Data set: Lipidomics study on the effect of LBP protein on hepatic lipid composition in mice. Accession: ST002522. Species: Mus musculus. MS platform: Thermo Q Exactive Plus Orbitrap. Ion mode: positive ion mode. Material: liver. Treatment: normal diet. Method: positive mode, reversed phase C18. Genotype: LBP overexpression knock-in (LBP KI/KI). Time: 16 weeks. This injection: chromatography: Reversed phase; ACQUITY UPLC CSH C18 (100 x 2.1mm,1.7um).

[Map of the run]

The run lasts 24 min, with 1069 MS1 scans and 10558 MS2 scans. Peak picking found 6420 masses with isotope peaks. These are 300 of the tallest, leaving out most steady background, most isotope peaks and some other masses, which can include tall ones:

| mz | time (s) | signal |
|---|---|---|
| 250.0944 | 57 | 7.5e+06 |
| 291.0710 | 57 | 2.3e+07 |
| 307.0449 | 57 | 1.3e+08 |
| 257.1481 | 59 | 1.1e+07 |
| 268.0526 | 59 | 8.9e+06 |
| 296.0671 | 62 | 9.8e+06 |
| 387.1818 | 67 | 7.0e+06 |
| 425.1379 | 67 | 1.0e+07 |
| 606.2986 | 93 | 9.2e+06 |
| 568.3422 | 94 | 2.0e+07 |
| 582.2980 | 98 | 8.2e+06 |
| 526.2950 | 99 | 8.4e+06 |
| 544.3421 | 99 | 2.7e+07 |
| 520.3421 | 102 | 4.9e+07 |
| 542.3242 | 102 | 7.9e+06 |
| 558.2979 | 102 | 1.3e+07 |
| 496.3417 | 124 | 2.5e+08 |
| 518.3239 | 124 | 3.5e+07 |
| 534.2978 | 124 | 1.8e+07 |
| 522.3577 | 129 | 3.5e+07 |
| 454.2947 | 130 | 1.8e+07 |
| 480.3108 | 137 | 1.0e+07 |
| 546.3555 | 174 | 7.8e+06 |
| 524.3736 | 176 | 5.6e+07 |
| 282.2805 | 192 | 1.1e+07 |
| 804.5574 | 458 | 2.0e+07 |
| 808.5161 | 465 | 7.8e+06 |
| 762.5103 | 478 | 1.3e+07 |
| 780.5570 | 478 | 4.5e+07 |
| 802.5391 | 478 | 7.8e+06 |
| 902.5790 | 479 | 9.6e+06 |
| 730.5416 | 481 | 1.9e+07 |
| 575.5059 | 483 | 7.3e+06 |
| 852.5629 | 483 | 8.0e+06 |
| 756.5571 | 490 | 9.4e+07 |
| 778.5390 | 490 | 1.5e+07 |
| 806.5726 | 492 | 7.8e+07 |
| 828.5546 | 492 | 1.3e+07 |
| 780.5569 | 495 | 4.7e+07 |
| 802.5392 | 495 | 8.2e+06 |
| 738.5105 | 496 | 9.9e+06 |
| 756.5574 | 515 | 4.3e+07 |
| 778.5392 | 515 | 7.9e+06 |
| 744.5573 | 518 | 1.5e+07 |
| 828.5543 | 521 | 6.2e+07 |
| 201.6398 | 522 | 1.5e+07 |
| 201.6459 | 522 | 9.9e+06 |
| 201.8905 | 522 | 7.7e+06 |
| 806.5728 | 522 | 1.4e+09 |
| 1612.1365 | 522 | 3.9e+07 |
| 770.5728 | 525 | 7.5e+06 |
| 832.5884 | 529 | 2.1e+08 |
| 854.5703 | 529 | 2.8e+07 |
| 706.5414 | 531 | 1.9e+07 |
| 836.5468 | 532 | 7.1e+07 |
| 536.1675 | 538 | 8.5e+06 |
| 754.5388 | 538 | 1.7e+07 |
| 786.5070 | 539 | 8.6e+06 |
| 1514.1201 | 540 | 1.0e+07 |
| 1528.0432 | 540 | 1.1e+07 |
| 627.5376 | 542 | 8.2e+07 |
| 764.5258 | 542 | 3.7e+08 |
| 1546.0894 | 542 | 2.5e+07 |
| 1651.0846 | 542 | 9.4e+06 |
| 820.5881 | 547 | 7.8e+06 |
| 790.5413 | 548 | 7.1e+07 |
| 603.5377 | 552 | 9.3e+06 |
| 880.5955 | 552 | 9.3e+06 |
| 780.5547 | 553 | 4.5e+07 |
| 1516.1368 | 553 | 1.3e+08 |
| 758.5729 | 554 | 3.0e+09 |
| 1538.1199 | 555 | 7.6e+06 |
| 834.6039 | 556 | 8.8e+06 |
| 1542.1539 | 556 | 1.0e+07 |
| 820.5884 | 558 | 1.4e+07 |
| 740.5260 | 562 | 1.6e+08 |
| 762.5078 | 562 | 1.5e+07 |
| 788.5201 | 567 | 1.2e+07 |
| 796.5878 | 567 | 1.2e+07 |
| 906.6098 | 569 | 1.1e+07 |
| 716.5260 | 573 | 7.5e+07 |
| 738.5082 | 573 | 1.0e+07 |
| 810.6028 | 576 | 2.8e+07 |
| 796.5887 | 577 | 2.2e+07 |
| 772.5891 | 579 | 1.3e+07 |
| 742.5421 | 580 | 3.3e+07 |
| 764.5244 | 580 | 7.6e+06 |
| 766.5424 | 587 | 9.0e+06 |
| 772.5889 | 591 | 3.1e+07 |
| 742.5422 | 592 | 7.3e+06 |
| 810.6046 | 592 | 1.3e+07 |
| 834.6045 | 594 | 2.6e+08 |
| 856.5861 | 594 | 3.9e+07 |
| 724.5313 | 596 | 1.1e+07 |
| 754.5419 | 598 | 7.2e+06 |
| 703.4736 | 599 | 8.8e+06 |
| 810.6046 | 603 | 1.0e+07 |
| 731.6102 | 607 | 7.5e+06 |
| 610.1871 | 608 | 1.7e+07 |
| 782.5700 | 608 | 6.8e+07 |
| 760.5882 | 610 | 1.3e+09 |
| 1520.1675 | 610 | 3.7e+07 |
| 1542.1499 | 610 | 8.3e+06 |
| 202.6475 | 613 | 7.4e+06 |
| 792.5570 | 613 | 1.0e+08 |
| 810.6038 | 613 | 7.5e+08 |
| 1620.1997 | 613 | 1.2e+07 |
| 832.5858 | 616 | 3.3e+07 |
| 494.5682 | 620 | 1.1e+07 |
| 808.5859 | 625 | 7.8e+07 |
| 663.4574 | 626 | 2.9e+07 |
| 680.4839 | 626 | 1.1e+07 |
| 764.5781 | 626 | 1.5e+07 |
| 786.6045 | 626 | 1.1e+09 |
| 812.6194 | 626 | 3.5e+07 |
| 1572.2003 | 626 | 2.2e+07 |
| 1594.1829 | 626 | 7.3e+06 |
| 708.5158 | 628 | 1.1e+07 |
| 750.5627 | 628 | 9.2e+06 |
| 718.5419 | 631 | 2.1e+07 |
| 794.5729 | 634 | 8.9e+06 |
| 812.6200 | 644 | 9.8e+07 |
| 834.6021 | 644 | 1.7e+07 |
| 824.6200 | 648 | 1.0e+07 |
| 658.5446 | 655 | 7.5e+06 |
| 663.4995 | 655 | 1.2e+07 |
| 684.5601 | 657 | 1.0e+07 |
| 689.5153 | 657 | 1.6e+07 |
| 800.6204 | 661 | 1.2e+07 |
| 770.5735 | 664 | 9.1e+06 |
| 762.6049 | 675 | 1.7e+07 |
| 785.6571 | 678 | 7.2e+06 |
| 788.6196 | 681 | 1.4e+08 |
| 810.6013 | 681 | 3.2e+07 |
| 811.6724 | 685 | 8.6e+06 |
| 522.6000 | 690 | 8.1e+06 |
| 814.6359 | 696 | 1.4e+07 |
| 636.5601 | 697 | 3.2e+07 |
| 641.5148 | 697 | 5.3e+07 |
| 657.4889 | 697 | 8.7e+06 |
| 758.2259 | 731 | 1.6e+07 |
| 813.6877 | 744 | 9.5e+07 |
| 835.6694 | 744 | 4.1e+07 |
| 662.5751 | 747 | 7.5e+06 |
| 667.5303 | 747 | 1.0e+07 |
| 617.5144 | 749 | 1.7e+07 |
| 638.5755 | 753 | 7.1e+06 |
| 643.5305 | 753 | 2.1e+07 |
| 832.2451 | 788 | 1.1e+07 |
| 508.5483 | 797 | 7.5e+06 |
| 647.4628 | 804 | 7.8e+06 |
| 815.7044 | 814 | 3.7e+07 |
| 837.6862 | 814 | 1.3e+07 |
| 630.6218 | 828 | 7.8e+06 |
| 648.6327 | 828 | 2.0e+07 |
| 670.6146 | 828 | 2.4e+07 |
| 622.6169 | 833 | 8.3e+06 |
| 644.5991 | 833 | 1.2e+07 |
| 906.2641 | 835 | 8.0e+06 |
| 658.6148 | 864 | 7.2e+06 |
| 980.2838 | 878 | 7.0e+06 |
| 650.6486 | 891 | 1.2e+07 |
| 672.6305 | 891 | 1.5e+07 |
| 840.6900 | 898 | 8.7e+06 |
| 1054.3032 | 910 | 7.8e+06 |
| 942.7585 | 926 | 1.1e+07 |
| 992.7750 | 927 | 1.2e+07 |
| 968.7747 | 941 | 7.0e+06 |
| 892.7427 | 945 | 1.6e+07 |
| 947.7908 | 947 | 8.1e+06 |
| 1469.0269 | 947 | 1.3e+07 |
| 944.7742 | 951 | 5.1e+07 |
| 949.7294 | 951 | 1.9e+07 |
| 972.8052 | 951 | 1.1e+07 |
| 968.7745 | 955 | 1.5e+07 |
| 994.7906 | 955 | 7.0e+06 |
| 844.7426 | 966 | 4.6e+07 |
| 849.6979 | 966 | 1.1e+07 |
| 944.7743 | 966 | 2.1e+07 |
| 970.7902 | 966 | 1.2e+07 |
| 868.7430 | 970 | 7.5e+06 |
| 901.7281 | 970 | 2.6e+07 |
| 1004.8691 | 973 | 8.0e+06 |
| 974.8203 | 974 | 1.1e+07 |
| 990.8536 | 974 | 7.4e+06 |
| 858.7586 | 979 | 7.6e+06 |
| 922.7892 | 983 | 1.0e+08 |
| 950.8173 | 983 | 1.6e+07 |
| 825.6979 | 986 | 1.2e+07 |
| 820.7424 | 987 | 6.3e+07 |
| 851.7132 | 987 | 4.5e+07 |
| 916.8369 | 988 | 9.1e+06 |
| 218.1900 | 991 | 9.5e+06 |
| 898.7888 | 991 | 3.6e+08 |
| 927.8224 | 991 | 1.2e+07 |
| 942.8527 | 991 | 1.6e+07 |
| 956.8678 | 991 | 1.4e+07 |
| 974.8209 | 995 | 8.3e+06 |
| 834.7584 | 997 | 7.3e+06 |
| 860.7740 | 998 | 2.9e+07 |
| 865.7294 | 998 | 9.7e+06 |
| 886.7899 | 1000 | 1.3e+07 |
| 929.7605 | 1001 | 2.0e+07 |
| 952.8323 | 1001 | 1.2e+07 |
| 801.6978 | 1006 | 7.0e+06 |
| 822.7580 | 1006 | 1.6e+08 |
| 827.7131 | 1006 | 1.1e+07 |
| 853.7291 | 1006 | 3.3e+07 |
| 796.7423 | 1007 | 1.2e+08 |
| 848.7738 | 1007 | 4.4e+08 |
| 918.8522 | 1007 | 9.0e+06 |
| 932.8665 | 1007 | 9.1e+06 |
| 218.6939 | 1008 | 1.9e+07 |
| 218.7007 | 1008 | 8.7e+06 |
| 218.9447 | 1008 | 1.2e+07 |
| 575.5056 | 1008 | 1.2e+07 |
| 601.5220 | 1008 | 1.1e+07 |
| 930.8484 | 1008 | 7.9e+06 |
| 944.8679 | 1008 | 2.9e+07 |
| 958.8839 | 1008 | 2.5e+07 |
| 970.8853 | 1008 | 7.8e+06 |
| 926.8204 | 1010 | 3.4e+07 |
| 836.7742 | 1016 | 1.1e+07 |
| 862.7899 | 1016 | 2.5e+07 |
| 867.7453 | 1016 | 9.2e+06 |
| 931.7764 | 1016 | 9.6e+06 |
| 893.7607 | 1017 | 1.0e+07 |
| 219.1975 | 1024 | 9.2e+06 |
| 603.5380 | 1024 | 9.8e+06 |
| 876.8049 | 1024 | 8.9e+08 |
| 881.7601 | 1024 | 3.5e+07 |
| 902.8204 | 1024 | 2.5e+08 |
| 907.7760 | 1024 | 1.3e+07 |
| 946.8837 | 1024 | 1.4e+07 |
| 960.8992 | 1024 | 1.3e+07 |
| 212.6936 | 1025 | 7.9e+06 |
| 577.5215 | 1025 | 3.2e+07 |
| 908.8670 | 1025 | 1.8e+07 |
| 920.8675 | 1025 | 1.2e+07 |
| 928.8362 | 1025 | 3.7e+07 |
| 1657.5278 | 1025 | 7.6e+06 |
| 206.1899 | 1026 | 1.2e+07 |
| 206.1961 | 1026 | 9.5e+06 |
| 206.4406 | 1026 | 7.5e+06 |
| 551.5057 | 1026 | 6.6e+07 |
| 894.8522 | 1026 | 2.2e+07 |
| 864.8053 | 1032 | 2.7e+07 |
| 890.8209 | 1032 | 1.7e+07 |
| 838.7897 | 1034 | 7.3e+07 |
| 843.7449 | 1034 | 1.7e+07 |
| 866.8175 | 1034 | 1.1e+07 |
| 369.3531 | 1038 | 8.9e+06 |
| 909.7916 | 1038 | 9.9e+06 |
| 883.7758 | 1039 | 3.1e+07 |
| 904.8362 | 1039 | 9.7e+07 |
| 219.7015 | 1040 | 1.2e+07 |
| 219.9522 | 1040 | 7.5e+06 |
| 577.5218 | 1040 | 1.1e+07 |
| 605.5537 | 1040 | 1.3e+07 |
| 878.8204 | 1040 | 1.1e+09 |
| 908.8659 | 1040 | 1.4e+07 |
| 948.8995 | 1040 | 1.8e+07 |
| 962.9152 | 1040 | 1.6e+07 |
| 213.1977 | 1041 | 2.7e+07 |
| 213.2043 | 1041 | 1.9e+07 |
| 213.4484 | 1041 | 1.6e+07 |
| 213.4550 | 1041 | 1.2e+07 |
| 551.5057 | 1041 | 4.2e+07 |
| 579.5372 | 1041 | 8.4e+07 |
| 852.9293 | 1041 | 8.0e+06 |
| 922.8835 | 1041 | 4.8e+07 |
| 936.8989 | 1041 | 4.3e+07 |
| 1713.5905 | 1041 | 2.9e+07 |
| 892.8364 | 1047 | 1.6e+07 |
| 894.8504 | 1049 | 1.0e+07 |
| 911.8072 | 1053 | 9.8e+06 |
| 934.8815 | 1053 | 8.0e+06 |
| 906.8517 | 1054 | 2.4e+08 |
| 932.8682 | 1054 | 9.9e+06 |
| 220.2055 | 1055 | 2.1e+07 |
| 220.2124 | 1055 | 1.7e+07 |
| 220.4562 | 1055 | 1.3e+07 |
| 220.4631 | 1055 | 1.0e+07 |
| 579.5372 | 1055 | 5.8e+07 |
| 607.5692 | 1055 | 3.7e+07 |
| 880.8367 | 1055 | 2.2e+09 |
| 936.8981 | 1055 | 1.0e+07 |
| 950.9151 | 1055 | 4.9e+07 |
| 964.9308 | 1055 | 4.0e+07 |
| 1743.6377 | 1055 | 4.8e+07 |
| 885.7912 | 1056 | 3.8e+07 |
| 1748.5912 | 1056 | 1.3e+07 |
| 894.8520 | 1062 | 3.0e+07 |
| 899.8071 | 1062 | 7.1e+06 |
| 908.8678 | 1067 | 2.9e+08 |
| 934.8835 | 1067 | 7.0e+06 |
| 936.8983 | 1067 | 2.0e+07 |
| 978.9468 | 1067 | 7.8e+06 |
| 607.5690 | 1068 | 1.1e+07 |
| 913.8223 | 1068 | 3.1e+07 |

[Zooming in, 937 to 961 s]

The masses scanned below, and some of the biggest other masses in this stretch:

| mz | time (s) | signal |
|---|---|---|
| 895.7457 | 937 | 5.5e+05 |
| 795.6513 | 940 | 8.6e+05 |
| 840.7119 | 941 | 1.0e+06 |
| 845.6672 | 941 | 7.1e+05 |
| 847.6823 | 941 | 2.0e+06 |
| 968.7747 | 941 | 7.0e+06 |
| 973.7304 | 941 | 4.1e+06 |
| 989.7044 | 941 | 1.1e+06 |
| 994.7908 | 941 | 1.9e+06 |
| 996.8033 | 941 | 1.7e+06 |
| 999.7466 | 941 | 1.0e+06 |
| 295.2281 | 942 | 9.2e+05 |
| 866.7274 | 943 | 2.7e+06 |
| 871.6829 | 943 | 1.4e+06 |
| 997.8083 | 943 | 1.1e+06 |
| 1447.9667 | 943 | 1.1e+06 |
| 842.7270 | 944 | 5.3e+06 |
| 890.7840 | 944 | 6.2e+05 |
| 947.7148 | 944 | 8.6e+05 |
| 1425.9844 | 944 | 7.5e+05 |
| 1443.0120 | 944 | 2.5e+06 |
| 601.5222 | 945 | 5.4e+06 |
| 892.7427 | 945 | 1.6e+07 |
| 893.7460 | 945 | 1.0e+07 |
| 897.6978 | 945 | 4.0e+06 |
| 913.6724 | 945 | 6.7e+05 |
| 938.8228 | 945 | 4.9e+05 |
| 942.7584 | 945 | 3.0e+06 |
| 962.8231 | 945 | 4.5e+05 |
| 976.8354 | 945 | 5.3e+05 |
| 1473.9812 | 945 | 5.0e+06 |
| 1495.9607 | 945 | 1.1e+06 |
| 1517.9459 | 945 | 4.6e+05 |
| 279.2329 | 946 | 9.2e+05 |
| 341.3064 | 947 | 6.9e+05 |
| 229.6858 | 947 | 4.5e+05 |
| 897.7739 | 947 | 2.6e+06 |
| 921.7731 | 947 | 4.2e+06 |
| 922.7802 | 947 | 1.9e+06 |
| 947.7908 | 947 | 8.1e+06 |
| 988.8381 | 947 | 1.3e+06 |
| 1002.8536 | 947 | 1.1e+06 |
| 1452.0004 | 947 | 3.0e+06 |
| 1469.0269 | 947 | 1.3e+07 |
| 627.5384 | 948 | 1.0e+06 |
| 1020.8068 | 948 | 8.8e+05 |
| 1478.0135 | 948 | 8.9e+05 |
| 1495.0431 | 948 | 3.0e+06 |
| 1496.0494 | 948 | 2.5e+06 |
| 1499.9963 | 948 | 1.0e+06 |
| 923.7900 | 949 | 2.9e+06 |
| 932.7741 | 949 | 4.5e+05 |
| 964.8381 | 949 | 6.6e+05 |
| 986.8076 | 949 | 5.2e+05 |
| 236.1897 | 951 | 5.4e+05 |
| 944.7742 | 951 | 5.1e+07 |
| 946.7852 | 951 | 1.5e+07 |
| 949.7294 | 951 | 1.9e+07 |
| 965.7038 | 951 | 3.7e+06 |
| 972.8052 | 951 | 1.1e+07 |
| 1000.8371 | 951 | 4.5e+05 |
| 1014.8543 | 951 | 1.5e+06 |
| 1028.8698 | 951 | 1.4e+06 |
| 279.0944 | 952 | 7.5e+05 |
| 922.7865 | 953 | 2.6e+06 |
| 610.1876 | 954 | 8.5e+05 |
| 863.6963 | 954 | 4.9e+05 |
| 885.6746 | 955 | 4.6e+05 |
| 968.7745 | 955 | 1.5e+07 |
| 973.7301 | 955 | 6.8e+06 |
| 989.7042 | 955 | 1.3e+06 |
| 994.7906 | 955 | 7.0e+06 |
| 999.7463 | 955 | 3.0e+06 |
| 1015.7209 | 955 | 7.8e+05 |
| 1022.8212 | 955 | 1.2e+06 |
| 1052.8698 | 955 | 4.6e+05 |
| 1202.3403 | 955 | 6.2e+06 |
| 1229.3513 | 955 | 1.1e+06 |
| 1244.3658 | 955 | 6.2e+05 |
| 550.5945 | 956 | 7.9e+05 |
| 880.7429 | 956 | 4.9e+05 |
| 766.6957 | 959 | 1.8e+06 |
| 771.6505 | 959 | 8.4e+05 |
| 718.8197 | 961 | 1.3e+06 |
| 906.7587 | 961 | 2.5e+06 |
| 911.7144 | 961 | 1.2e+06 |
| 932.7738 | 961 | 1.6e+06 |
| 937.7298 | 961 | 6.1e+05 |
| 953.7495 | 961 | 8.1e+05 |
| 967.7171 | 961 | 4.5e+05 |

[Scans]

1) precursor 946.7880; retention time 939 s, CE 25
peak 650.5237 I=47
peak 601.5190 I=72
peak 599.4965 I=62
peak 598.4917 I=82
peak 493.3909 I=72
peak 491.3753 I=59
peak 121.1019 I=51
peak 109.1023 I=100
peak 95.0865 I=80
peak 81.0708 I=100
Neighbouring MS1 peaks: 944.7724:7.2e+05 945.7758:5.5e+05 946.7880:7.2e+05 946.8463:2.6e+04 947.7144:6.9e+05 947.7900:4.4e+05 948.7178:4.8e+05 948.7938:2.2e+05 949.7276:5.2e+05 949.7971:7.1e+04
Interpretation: Tentative composition C61H104NO6+. Likely class: Glycerolipids.
Peak assignments: 599.4965 C38H65NO4+•; 121.1019 C9H13+; 109.1023 C8H13+; 95.0865 C7H11+; 81.0708 C6H9+

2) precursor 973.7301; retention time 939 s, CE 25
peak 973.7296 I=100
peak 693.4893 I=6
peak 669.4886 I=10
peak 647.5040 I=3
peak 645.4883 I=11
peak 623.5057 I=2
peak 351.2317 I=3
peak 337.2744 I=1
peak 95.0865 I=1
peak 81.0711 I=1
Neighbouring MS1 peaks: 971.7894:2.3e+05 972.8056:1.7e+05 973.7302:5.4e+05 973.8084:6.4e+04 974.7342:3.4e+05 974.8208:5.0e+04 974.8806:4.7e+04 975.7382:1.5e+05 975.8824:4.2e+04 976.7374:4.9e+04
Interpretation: Ion formula C63H98NaO6+; adduct and structure open. Likely class: Glycerolipids.
Peak assignments: 973.7296 C63H98NaO6+ precursor; 693.4893 C45H66NaO4+; 669.4886 C43H66NaO4+; 623.5057 C39H68NaO4+; 351.2317 C22H32NaO2+; 337.2744 C19H38NaO3+; 95.0865 C7H11+; 81.0711 C6H9+

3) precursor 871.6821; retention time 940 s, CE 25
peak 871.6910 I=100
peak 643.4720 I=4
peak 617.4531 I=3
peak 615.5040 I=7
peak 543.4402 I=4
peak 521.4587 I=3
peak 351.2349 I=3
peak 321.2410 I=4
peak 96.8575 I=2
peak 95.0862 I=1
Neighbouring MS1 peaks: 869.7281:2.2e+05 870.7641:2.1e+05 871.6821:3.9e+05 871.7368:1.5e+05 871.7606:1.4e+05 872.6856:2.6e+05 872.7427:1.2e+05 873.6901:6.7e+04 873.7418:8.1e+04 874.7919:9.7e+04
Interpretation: Tentative composition C55H92NaO6+.

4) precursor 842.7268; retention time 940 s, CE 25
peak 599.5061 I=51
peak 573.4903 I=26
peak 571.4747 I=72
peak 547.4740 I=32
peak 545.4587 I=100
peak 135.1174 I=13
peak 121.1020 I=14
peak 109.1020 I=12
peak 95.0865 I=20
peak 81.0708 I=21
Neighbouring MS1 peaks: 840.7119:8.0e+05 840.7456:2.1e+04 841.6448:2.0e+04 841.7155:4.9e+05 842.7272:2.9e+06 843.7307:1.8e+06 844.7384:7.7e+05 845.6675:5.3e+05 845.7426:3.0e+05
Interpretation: Level 3: TG 50:5 | C53H92O6 | [M+NH4]+.
Peak assignments: 135.1174 C10H15+; 121.1020 C9H13+; 109.1020 C8H13+; 95.0865 C7H11+; 81.0708 C6H9+

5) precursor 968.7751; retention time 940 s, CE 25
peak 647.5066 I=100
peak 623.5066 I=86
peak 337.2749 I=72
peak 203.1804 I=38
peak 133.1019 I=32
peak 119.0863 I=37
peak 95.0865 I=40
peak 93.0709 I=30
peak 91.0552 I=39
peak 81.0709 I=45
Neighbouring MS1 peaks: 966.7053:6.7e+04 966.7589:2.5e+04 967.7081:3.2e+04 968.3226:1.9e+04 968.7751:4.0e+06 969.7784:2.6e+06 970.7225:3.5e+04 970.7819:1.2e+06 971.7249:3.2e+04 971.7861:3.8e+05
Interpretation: Elutes with scan 2, and the two masses fit one molecule, C63H98O6, as [M+Na]+ there and [M+NH4]+ here. [M+NH4]+ of TG 60:12, C63H98O6 (rule-based lipid annotation).
Peak assignments: 647.5066 C43H67O4+; 623.5066 C41H67O4+; 203.1804 C15H23+; 133.1019 C10H13+; 119.0863 C9H11+; 95.0865 C7H11+; 93.0709 C7H9+; 91.0552 C7H7+; 81.0709 C6H9+

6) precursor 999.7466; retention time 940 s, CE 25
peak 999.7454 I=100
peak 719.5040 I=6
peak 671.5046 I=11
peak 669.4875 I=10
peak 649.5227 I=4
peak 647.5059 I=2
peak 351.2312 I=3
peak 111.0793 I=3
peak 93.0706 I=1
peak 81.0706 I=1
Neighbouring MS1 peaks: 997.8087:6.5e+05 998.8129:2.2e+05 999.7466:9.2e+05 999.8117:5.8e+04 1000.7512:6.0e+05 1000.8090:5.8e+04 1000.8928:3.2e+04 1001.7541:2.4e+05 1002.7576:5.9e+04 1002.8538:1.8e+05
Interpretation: C65H100NaO6+; most likely C65H100O6 as [M+Na]+. No structure assigned. Likely class: Glycerolipids.
Peak assignments: 999.7454 C65H100NaO6+ precursor; 671.5046 C43H68NaO4+; 647.5059 C41H68NaO4+; 351.2312 C22H32NaO2+; 111.0793 C5H12NaO+; 93.0706 C7H9+; 81.0706 C6H9+

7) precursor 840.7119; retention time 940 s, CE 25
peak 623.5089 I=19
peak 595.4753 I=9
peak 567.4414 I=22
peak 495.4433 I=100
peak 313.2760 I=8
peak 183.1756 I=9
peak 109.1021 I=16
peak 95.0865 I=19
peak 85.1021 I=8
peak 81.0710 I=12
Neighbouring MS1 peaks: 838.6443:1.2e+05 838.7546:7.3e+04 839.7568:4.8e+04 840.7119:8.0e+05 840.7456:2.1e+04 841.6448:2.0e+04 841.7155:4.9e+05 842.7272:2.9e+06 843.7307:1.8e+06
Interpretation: triacylglycerol; TG 50:6; C53H90O6; [M+NH4]+. Only the total of carbons and double bonds is known.
Peak assignments: 623.5089 C41H67O4+; 595.4753 C39H63O4+; 495.4433 C31H59O4+; 313.2760 C19H37O3+; 183.1756 C12H23O+; 109.1021 C8H13+; 95.0865 C7H11+; 85.1021 C6H13+; 81.0710 C6H9+

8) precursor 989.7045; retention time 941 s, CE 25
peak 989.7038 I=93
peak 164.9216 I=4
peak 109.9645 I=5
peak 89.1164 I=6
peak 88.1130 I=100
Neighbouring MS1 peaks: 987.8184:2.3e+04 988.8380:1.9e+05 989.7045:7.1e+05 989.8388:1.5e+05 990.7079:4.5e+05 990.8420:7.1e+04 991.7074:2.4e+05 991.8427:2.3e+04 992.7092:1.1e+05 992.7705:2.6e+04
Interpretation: Comes out with scan 5, and the two masses fit one molecule, C63H98O6, as [M+NH4]+ there and [M+K]+ here. So this ion is probably C63H98KO6+.

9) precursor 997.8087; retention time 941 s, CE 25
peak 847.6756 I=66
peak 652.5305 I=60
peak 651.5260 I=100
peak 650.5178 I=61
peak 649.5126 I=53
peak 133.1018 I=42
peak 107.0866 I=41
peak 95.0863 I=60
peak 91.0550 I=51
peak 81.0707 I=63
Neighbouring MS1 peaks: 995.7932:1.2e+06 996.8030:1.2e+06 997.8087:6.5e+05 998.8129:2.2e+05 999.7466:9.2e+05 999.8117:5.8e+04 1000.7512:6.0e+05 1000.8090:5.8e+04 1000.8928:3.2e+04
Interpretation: Ion formula C65H106NO6+; adduct and structure open. Likely class: Glycerolipids. What was isolated is the M+1 isotope of that ion.

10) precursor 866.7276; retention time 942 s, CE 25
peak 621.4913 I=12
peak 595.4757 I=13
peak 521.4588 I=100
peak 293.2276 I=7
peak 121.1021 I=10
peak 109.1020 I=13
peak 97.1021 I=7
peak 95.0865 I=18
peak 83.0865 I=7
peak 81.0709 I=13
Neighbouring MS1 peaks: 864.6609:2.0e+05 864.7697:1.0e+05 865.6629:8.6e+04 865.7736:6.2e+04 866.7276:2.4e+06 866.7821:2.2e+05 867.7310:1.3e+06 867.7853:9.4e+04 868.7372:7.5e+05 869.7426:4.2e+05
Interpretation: Lipid: TG 52:7 (C55H92O6, [M+NH4]+).
Peak assignments: 621.4913 C41H65O4+; 595.4757 C39H63O4+; 121.1021 C9H13+; 109.1020 C8H13+; 97.1021 C7H13+; 95.0865 C7H11+; 83.0865 C6H11+; 81.0709 C6H9+

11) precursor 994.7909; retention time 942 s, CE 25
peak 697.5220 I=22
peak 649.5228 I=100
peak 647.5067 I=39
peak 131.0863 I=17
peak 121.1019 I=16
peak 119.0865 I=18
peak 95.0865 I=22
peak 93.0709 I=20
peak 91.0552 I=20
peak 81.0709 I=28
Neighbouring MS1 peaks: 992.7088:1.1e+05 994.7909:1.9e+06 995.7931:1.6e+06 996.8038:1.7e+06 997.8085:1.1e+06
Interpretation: Elutes with scan 6, and together they fit one molecule, C65H100O6, as [M+Na]+ there and [M+NH4]+ here. [M+NH4]+ of TG 62:13, C65H100O6 (rule-based lipid annotation).
Peak assignments: 649.5228 C43H69O4+; 647.5067 C43H67O4+; 131.0863 C10H11+; 121.1019 C9H13+; 119.0865 C9H11+; 95.0865 C7H11+; 93.0709 C7H9+; 91.0552 C7H7+; 81.0709 C6H9+

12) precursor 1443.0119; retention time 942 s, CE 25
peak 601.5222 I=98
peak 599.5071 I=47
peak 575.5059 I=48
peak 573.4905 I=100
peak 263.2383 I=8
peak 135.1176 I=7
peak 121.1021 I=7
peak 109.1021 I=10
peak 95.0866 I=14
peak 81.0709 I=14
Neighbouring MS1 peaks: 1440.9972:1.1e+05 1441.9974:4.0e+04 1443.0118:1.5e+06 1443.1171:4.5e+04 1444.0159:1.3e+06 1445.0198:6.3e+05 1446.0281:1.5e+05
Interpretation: Ion formula C79H146NO17P2+; adduct and structure open. Some main peaks are unassigned, so the spectrum may be mixed.

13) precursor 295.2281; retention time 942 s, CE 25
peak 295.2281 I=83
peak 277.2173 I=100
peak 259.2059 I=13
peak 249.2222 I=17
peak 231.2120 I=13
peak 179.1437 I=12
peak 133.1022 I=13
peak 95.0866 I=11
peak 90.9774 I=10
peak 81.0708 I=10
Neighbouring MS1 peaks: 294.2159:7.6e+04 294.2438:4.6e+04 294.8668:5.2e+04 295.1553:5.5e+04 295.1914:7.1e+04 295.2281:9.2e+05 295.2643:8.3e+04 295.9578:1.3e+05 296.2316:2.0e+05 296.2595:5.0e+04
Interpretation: Ion formula C18H31O3+; adduct and structure open.

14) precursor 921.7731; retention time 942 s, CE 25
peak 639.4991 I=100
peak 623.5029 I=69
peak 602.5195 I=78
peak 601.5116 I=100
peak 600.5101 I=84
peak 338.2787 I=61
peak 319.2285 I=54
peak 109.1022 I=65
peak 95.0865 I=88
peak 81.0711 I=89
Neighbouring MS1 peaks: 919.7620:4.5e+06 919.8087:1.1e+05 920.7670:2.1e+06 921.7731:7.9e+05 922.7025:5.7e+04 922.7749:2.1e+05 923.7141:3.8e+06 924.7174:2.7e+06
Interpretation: Tentative composition C58H101N2O6+. Another ion of the same compound would help confirm this.
Peak assignments: 623.5029 C36H67N2O6+; 602.5195 C38H68NO4+; 601.5116 C38H67NO4+•; 319.2285 C20H31O3+; 109.1022 C8H13+; 95.0865 C7H11+; 81.0711 C6H9+

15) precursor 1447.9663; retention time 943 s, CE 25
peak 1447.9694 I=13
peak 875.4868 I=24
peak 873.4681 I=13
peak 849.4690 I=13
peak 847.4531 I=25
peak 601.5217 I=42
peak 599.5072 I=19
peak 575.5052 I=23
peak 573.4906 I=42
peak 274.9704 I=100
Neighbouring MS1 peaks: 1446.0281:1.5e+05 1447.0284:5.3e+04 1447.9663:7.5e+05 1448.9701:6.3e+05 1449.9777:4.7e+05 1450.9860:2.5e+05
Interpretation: Elutes with scan 12, and together they fit one molecule, C79H142O17P2, as [M+NH4]+ there and [M+Na]+ here. The ion is then C79H142NaO17P2+.

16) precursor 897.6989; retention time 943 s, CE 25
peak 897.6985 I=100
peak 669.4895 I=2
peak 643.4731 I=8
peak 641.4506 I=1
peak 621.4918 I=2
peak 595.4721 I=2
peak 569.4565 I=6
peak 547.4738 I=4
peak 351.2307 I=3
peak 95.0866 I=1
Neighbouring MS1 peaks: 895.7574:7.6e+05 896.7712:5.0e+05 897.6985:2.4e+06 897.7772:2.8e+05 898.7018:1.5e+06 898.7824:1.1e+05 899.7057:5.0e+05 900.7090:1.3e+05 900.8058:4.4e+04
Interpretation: C57H94NaO6+; most likely C57H94O6 as [M+Na]+. No structure assigned. Likely class: Glycerolipids.
Peak assignments: 897.6985 C57H94NaO6+ precursor; 669.4895 C43H66NaO4+; 643.4731 C41H64NaO4+; 547.4738 C33H64NaO4+; 95.0866 C7H11+

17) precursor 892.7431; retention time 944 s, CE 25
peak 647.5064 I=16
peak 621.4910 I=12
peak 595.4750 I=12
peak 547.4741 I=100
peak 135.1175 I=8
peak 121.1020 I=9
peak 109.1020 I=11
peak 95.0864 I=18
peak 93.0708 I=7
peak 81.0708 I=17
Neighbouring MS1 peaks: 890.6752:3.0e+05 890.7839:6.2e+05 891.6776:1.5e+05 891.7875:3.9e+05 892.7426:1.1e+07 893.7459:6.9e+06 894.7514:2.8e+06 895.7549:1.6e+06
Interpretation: Appears at about the same time as scan 16, and together they fit one molecule, C57H94O6, as [M+Na]+ there and [M+NH4]+ here. Lipid: TG 54:8 (C57H94O6, [M+NH4]+).
Peak assignments: 621.4910 C41H65O4+; 595.4750 C39H63O4+; 135.1175 C10H15+; 121.1020 C9H13+; 109.1020 C8H13+; 95.0864 C7H11+; 93.0708 C7H9+; 81.0708 C6H9+

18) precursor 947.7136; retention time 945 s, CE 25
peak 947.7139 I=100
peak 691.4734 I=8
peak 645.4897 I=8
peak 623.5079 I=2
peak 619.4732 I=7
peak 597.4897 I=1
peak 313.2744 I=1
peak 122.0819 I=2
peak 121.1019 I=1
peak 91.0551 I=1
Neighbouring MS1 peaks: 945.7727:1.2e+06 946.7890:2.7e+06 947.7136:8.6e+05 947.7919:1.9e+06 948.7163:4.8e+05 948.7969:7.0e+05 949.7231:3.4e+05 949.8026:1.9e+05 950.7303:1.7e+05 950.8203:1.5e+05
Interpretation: Tentative composition C61H96NaO6+. The spectrum may be mixed.
Peak assignments: 947.7139 C61H96NaO6+ precursor; 691.4734 C45H64NaO4+; 645.4897 C41H66NaO4+; 619.4732 C39H64NaO4+; 597.4897 C37H66NaO4+; 121.1019 C9H13+; 91.0551 C7H7+

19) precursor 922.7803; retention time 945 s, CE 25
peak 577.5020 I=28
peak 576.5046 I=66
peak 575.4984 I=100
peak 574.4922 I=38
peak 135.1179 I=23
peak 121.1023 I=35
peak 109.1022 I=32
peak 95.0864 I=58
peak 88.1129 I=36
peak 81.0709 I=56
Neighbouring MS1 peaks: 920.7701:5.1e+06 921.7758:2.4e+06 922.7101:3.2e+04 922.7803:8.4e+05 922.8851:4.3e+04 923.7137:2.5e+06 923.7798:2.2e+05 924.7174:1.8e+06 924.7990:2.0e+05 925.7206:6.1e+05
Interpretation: Ion formula C59H102NO6+; adduct and structure open. Likely class: Glycerolipids. What was isolated is the M+2 isotope of that ion.

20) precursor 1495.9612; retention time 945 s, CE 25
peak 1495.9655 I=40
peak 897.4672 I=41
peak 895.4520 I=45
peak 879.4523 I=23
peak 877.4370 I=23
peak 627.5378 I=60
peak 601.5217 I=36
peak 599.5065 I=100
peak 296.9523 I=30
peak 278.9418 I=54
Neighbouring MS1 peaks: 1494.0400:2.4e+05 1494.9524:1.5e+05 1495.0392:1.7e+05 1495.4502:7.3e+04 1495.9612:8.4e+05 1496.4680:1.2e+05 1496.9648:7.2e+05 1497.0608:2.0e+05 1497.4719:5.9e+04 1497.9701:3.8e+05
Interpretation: No formula scored well. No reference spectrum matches.

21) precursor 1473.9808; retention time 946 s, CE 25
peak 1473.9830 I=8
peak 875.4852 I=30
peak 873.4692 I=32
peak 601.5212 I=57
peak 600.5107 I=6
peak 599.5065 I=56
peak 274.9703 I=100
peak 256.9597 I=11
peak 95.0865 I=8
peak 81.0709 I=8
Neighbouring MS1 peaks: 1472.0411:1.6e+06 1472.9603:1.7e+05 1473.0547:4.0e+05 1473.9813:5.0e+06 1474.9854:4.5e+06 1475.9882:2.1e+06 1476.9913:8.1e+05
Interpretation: Likely the lipid CL 72:7 (C81H144O17P2, [M+Na]+). Some main peaks are unassigned, so the spectrum may be mixed.

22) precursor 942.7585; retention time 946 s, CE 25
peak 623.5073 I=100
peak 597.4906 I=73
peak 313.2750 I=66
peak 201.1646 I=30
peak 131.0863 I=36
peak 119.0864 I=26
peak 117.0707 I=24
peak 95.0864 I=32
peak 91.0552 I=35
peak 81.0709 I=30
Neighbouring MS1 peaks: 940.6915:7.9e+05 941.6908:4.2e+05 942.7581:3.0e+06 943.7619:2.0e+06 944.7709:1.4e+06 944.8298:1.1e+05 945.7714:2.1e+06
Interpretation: C61H100NO6+; most likely C61H96O6 as [M+NH4]+. No structure assigned. Likely class: Glycerolipids.
Peak assignments: 623.5073 C41H67O4+; 597.4906 C39H65O4+; 201.1646 C15H21+; 131.0863 C10H11+; 119.0864 C9H11+; 117.0707 C9H9+; 95.0864 C7H11+; 91.0552 C7H7+; 81.0709 C6H9+

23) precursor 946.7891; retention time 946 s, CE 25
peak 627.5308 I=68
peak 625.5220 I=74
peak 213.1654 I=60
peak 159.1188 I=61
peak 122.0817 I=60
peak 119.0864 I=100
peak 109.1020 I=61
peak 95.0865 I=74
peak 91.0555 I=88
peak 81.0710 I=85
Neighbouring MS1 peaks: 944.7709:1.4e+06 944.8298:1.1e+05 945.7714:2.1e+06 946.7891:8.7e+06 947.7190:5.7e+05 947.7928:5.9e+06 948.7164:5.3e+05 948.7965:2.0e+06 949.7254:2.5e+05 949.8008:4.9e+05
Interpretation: Tentative composition C61H104NO6+. Likely class: Glycerolipids.
Peak assignments: 625.5220 C41H69O4+; 213.1654 C16H21+; 159.1188 C12H15+; 119.0864 C9H11+; 109.1020 C8H13+; 95.0865 C7H11+; 91.0555 C7H7+; 81.0710 C6H9+

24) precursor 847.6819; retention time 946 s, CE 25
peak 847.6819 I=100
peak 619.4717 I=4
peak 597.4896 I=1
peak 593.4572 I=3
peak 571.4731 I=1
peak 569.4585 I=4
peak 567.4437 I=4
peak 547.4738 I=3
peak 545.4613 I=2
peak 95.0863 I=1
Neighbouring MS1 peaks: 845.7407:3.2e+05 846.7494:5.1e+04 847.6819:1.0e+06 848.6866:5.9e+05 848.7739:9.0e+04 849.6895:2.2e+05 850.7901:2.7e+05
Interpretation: Appears at about the same time as scan 4, and together they fit one molecule, C53H92O6, as [M+NH4]+ there and [M+Na]+ here. That would make the ion C53H92NaO6+.
Peak assignments: 847.6819 C53H92NaO6+ precursor; 597.4896 C37H66NaO4+; 593.4572 C37H62NaO4+; 571.4731 C35H64NaO4+; 569.4585 C35H62NaO4+; 547.4738 C33H64NaO4+; 545.4613 C35H61O4+; 95.0863 C7H11+

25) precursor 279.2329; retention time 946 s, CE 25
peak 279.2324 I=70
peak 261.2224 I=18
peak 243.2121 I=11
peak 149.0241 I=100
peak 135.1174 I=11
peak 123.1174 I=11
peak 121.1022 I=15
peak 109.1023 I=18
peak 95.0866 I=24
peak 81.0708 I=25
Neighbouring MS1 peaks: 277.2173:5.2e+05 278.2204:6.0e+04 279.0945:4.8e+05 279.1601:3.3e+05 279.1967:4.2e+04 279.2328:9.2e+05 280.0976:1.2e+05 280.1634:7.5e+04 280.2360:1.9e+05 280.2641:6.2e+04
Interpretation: Ion formula C18H31O2+; adduct and structure open.

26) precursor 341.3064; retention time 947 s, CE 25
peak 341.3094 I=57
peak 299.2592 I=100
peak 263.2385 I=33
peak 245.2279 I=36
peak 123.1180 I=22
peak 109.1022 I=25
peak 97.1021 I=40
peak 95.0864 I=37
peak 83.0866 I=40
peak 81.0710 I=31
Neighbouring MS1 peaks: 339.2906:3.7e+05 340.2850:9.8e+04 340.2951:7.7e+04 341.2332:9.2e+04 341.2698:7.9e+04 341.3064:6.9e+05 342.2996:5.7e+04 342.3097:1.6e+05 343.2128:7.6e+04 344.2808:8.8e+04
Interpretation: C21H41O3+; most likely C21H40O3 as [M+H]+. No structure assigned.
Peak assignments: 341.3094 C21H41O3+ precursor; 263.2385 C18H31O+; 245.2279 C18H29+; 123.1180 C9H15+; 109.1022 C8H13+; 97.1021 C7H13+; 95.0864 C7H11+; 83.0866 C6H11+; 81.0710 C6H9+

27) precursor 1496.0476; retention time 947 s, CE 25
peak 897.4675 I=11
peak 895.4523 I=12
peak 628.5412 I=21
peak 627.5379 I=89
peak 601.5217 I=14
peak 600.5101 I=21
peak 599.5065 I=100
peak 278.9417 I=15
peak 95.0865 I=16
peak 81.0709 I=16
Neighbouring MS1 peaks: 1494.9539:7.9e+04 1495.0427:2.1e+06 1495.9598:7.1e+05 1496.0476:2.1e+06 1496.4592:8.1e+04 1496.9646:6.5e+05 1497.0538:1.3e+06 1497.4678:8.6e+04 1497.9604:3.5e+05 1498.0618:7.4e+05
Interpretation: Tentative composition C83H150NO17P2+. What was isolated is the M+1 isotope of that ion.

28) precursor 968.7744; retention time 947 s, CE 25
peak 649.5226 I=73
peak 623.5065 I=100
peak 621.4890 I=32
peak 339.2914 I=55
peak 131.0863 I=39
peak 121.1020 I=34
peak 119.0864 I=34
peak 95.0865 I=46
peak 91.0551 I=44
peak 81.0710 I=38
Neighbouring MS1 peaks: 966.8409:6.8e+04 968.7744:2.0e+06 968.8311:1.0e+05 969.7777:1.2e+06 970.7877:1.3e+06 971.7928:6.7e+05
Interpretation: Appears at about the same time as scan 2, and the two masses fit one molecule, C63H98O6, as [M+Na]+ there and [M+NH4]+ here. From this scan alone: Tentative composition C61H103NNaO6+. Another ion of the same compound would help confirm this.
Peak assignments: 621.4890 C39H66NaO4+; 339.2914 C21H39O3+; 131.0863 C10H11+; 121.1020 C9H13+; 119.0864 C9H11+; 95.0865 C7H11+; 91.0551 C7H7+; 81.0710 C6H9+

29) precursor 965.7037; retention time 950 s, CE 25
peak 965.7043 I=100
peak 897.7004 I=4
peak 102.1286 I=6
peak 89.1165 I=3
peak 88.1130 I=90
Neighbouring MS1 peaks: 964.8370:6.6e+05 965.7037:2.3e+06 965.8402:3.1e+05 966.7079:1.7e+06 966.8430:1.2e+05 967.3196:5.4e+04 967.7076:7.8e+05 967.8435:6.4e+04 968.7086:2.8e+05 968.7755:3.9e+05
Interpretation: Ion formula C61H98KO6+; adduct and structure open. Another ion of the same compound would help confirm this.

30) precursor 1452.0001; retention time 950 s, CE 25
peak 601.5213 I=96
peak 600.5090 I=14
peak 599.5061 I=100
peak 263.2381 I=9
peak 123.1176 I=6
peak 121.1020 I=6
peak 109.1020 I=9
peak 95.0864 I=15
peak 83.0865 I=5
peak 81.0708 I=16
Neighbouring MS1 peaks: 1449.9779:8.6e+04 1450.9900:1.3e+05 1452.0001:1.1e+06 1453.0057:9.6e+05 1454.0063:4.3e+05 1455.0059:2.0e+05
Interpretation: Appears at about the same time as scan 21, and together they fit one molecule, C81H144O17P2, as [M+Na]+ there and [M+H]+ here. The ion is then C81H145O17P2+.

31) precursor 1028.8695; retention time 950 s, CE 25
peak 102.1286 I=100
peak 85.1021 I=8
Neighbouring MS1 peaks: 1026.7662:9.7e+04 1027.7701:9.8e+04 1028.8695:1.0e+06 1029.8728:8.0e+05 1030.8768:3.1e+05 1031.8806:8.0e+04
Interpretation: Tentative composition C67H114NO6+. This scan alone may not settle the call.
Peak assignments: 85.1021 C6H13+

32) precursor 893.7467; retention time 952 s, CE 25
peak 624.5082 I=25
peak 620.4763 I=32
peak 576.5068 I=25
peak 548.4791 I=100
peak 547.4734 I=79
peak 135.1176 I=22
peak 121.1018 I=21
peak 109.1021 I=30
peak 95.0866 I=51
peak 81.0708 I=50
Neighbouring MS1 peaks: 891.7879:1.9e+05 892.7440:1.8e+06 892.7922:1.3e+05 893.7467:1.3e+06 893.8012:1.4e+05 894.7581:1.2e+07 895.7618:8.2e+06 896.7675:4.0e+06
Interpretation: Ion formula C57H98NO6+; adduct and structure open. Likely class: Glycerolipids. What was isolated is the M+1 isotope of that ion.

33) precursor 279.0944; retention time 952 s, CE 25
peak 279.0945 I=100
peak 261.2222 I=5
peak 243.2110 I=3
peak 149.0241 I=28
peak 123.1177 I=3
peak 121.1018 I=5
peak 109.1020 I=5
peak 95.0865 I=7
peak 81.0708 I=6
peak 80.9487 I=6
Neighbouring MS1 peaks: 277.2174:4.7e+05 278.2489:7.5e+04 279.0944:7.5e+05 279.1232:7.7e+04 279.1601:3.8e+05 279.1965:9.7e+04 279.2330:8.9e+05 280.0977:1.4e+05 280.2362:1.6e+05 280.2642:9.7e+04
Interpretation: Tentative composition C18H16OP+. This scan alone may not settle the call. The spectrum may be mixed.

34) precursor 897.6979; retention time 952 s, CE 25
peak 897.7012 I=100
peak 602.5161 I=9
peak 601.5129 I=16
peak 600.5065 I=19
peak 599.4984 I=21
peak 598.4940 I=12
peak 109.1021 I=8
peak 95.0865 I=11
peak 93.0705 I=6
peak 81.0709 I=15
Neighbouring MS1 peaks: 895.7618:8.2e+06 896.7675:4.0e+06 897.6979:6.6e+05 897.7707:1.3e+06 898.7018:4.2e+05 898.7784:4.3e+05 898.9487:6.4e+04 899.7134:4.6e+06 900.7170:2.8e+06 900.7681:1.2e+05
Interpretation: Comes out with scan 17, and the two masses fit one molecule, C57H94O6, as [M+NH4]+ there and [M+Na]+ here. So this ion is probably C57H94NaO6+.

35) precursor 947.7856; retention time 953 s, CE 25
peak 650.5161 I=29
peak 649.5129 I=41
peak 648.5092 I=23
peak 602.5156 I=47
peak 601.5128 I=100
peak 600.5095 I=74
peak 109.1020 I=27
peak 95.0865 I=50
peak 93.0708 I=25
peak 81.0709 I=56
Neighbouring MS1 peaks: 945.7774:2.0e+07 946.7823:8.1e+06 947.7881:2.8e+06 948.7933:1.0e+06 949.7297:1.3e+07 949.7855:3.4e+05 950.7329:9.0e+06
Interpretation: Tentative composition C60H103N2O6+. Another ion of the same compound would help confirm this.
Peak assignments: 649.5129 C42H67NO4+•; 601.5128 C41H65N2O+; 109.1020 C8H13+; 95.0865 C7H11+; 93.0708 C7H9+; 81.0709 C6H9+

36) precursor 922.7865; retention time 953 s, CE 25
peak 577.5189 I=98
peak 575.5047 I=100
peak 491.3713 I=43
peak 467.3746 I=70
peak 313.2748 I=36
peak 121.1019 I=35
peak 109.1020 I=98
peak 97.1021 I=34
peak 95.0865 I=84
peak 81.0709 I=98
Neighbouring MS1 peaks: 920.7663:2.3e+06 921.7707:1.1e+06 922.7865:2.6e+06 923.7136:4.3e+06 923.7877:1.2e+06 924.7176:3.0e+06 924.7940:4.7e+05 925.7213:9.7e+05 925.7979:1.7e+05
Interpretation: Ion formula C59H104NO6+; adduct and structure open. This scan alone may not settle the call.
Peak assignments: 491.3713 C37H47+; 121.1019 C9H13+; 109.1020 C8H13+; 97.1021 C7H13+; 95.0865 C7H11+; 81.0709 C6H9+

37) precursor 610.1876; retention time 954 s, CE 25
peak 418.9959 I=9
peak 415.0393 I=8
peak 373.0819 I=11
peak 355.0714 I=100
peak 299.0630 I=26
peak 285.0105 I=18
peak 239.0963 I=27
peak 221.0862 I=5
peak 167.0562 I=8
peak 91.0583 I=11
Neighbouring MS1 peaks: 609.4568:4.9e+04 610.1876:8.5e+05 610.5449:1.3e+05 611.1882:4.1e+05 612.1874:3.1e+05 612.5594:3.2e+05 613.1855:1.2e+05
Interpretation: Reads as siloxane background ion.

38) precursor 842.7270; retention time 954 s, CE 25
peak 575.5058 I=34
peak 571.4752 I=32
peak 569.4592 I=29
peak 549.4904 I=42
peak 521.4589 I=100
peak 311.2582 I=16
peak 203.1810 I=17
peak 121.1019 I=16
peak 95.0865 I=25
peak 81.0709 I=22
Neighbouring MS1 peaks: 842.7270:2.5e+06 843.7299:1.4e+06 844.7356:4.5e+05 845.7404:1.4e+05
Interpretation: Level 3: TG 50:5 | C53H92O6 | [M+NH4]+.
Peak assignments: 571.4752 C37H63O4+; 569.4592 C37H61O4+; 549.4904 C35H65O4+; 521.4589 C33H61O4+; 203.1810 C15H23+; 121.1019 C9H13+; 95.0865 C7H11+; 81.0709 C6H9+

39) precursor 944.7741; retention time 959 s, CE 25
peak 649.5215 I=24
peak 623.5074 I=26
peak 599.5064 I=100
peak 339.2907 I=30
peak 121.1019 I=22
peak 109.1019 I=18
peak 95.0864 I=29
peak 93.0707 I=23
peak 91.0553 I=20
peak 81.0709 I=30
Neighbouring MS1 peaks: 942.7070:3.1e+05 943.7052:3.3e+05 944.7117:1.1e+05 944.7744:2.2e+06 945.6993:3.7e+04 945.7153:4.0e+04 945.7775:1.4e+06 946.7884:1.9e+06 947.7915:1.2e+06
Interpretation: Appears at about the same time as scan 29, and together they fit one molecule, C61H98O6, as [M+K]+ there and [M+NH4]+ here. The ion is then C61H102NO6+.
Peak assignments: 623.5074 C41H67O4+; 599.5064 C39H67O4+; 121.1019 C9H13+; 109.1019 C8H13+; 95.0864 C7H11+; 93.0707 C7H9+; 91.0553 C7H7+; 81.0709 C6H9+

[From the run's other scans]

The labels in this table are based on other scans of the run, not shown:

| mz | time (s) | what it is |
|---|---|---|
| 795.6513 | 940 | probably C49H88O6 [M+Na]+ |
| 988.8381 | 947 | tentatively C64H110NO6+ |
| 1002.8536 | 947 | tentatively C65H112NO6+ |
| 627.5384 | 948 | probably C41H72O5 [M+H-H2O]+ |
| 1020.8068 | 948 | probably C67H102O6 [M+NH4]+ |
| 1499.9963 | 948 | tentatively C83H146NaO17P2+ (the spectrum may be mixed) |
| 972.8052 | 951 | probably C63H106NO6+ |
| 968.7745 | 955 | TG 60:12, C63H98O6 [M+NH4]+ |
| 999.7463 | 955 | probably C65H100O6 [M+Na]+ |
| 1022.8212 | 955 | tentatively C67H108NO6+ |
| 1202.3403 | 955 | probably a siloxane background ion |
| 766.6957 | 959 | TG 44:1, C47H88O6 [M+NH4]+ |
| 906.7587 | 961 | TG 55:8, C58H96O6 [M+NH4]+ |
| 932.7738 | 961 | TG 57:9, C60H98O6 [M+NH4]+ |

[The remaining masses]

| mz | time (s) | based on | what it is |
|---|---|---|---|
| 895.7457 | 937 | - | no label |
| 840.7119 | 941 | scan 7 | TG 50:6, C53H90O6 [M+NH4]+ |
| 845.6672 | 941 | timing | probably [M+Na]+ of the molecule that gives 840.7119 (TG 50:6) |
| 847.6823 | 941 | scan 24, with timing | probably [M+Na]+ of the molecule that gives 842.7270 (TG 50:5) |
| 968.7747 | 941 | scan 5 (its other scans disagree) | TG 60:12, C63H98O6 [M+NH4]+ |
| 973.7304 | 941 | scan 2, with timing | probably [M+Na]+ of the molecule that gives 968.7747 (TG 60:12) |
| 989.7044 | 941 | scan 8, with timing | probably [M+K]+ of the molecule that gives 968.7747 (TG 60:12) |
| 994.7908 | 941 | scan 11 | TG 62:13, C65H100O6 [M+NH4]+ |
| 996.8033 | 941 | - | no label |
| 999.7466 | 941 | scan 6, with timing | probably [M+Na]+ of the molecule that gives 994.7908 (TG 62:13) |
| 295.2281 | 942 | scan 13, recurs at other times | probably C18H31O3+ (perhaps background, or a peak's tail) |
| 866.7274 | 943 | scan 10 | TG 52:7, C55H92O6 [M+NH4]+ |
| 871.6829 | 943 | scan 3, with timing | probably [M+Na]+ of the molecule that gives 866.7274 (TG 52:7) |
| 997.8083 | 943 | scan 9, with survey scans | probably an isotope peak of 996.8033 |
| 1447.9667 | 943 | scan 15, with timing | probably [M+Na]+ of the molecule that gives 1443.0120 (C79H142O17P2) |
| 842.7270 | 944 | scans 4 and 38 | TG 50:5, C53H92O6 [M+NH4]+ |
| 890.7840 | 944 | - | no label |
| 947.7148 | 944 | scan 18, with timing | probably [M+Na]+ of the molecule that gives 942.7584 (C61H96O6) |
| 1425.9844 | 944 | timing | probably [M+H]+ of the molecule that gives 1443.0120 (C79H142O17P2) |
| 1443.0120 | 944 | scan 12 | probably C79H146NO17P2+ (the spectrum may be mixed), which with 1425.9844 and 1447.9667 fits [M+NH4]+ of C79H142O17P2 |
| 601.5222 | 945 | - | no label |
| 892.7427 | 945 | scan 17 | TG 54:8, C57H94O6 [M+NH4]+ |
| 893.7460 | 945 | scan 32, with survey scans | probably an isotope peak of 892.7427 |
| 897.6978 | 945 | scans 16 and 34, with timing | probably [M+Na]+ of the molecule that gives 892.7427 (TG 54:8) |
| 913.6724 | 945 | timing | probably [M+K]+ of the molecule that gives 892.7427 (TG 54:8) |
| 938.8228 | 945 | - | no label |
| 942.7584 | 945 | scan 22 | probably C61H96O6 [M+NH4]+ |
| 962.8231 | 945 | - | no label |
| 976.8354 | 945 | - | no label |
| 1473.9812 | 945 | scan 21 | likely CL 72:7, C81H144O17P2 [M+Na]+ (the spectrum may be mixed) |
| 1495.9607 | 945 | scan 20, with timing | probably [M+2Na-H]+ of the molecule that gives 1473.9812 (likely CL 72:7) |
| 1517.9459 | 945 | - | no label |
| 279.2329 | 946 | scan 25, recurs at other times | probably C18H31O2+ (perhaps background, or a peak's tail) |
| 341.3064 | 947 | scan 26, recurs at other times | probably C21H40O3 [M+H]+ (perhaps background, or a peak's tail) |
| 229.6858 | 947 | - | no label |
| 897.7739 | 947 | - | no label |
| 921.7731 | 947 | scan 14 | tentatively C58H101N2O6+ |
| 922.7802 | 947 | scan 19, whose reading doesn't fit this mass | no label |
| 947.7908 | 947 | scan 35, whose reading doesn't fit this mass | no label |
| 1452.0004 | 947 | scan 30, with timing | probably [M+H]+ of the molecule that gives 1473.9812 (likely CL 72:7) |
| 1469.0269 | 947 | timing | probably [M+NH4]+ of the molecule that gives 1473.9812 (likely CL 72:7) |
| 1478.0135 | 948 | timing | probably [M+H]+ of the molecule that gives 1499.9963 (tentatively C83H146O17P2) |
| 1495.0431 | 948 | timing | probably [M+NH4]+ of the molecule that gives 1499.9963 (tentatively C83H146O17P2) |
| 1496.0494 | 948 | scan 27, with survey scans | probably an isotope peak of 1495.0431 |
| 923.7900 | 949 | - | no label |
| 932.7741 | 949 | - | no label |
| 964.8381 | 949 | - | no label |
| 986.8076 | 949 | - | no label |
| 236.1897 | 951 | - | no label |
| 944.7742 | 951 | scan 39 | probably C61H98O6 [M+NH4]+ |
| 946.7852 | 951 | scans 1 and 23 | tentatively C61H104NO6+ |
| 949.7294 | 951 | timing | probably [M+Na]+ of the molecule that gives 944.7742 (C61H98O6) |
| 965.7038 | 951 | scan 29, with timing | probably [M+K]+ of the molecule that gives 944.7742 (C61H98O6) |
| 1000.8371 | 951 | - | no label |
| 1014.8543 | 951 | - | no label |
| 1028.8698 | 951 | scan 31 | tentatively C67H114NO6+ |
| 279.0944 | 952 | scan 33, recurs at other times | tentatively C18H16OP+ (the spectrum may be mixed) (perhaps background, or a peak's tail) |
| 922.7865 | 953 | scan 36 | probably C59H104NO6+ |
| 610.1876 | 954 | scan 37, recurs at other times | probably a siloxane background ion (perhaps background, or a peak's tail) |
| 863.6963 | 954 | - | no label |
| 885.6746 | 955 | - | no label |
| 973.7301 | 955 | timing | probably [M+Na]+ of the molecule that gives 968.7745 (TG 60:12) |
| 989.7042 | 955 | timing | probably [M+K]+ of the molecule that gives 968.7745 (TG 60:12) |
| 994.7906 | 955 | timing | probably [M+NH4]+ of the molecule that gives 999.7463 (C65H100O6) |
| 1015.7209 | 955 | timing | probably [M+K]+ of the molecule that gives 999.7463 (C65H100O6) |
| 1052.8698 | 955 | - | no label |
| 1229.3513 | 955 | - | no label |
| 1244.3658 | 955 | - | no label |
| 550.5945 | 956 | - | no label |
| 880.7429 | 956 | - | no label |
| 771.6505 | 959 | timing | probably [M+Na]+ of the molecule that gives 766.6957 (TG 44:1) |
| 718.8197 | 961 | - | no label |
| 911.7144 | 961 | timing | probably [M+Na]+ of the molecule that gives 906.7587 (TG 55:8) |
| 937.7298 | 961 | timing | probably [M+Na]+ of the molecule that gives 932.7738 (TG 57:9) |
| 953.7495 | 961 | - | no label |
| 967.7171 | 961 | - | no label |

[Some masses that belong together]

- At 941 s, 3 masses probably come from one molecule, TG 60:12 (C63H98O6): 968.7747 [M+NH4]+, 973.7304 [M+Na]+ and 989.7044 [M+K]+.
- At 941 s, 2 masses probably come from one molecule, TG 62:13 (C65H100O6): 994.7908 [M+NH4]+ and 999.7466 [M+Na]+.
- At 941 s, 2 masses probably come from one molecule, TG 50:6 (C53H90O6): 840.7119 [M+NH4]+ and 845.6672 [M+Na]+.
- At 943 s, 2 masses probably come from one molecule, TG 52:7 (C55H92O6): 866.7274 [M+NH4]+ and 871.6829 [M+Na]+.
- At 944 s, 2 masses probably come from one molecule, TG 50:5 (C53H92O6): 842.7270 [M+NH4]+ and 847.6823 [M+Na]+.
- At 944 s, 3 masses probably come from one molecule, C79H142O17P2: 1443.0120 [M+NH4]+, 1425.9844 [M+H]+ and 1447.9667 [M+Na]+.
- At 945 s, 3 masses probably come from one molecule, TG 54:8 (C57H94O6): 892.7427 [M+NH4]+, 897.6978 [M+Na]+ and 913.6724 [M+K]+.
- At 945 s, 4 masses probably come from one molecule, likely CL 72:7 (C81H144O17P2): 1473.9812 [M+Na]+, 1452.0004 [M+H]+, 1469.0269 [M+NH4]+ and 1495.9607 [M+2Na-H]+.
- At 945 s, 2 masses probably come from one molecule, C61H96O6: 942.7584 [M+NH4]+ and 947.7148 [M+Na]+.
- At 948 s, 3 masses probably come from one molecule, C83H146O17P2: 1499.9963 [M+Na]+, 1478.0135 [M+H]+ and 1495.0431 [M+NH4]+.
- At 951 s, 3 masses probably come from one molecule, C61H98O6: 944.7742 [M+NH4]+, 949.7294 [M+Na]+ and 965.7038 [M+K]+.
- At 955 s, 3 masses probably come from one molecule, TG 60:12 (C63H98O6): 968.7745 [M+NH4]+, 973.7301 [M+Na]+ and 989.7042 [M+K]+.
- At 955 s, 3 masses probably come from one molecule, C65H100O6: 999.7463 [M+Na]+, 994.7906 [M+NH4]+ and 1015.7209 [M+K]+.
- At 959 s, 2 masses probably come from one molecule, TG 44:1 (C47H88O6): 766.6957 [M+NH4]+ and 771.6505 [M+Na]+.
- At 961 s, 2 masses probably come from one molecule, TG 55:8 (C58H96O6): 906.7587 [M+NH4]+ and 911.7144 [M+Na]+.
- At 961 s, 2 masses probably come from one molecule, TG 57:9 (C60H98O6): 932.7738 [M+NH4]+ and 937.7298 [M+Na]+.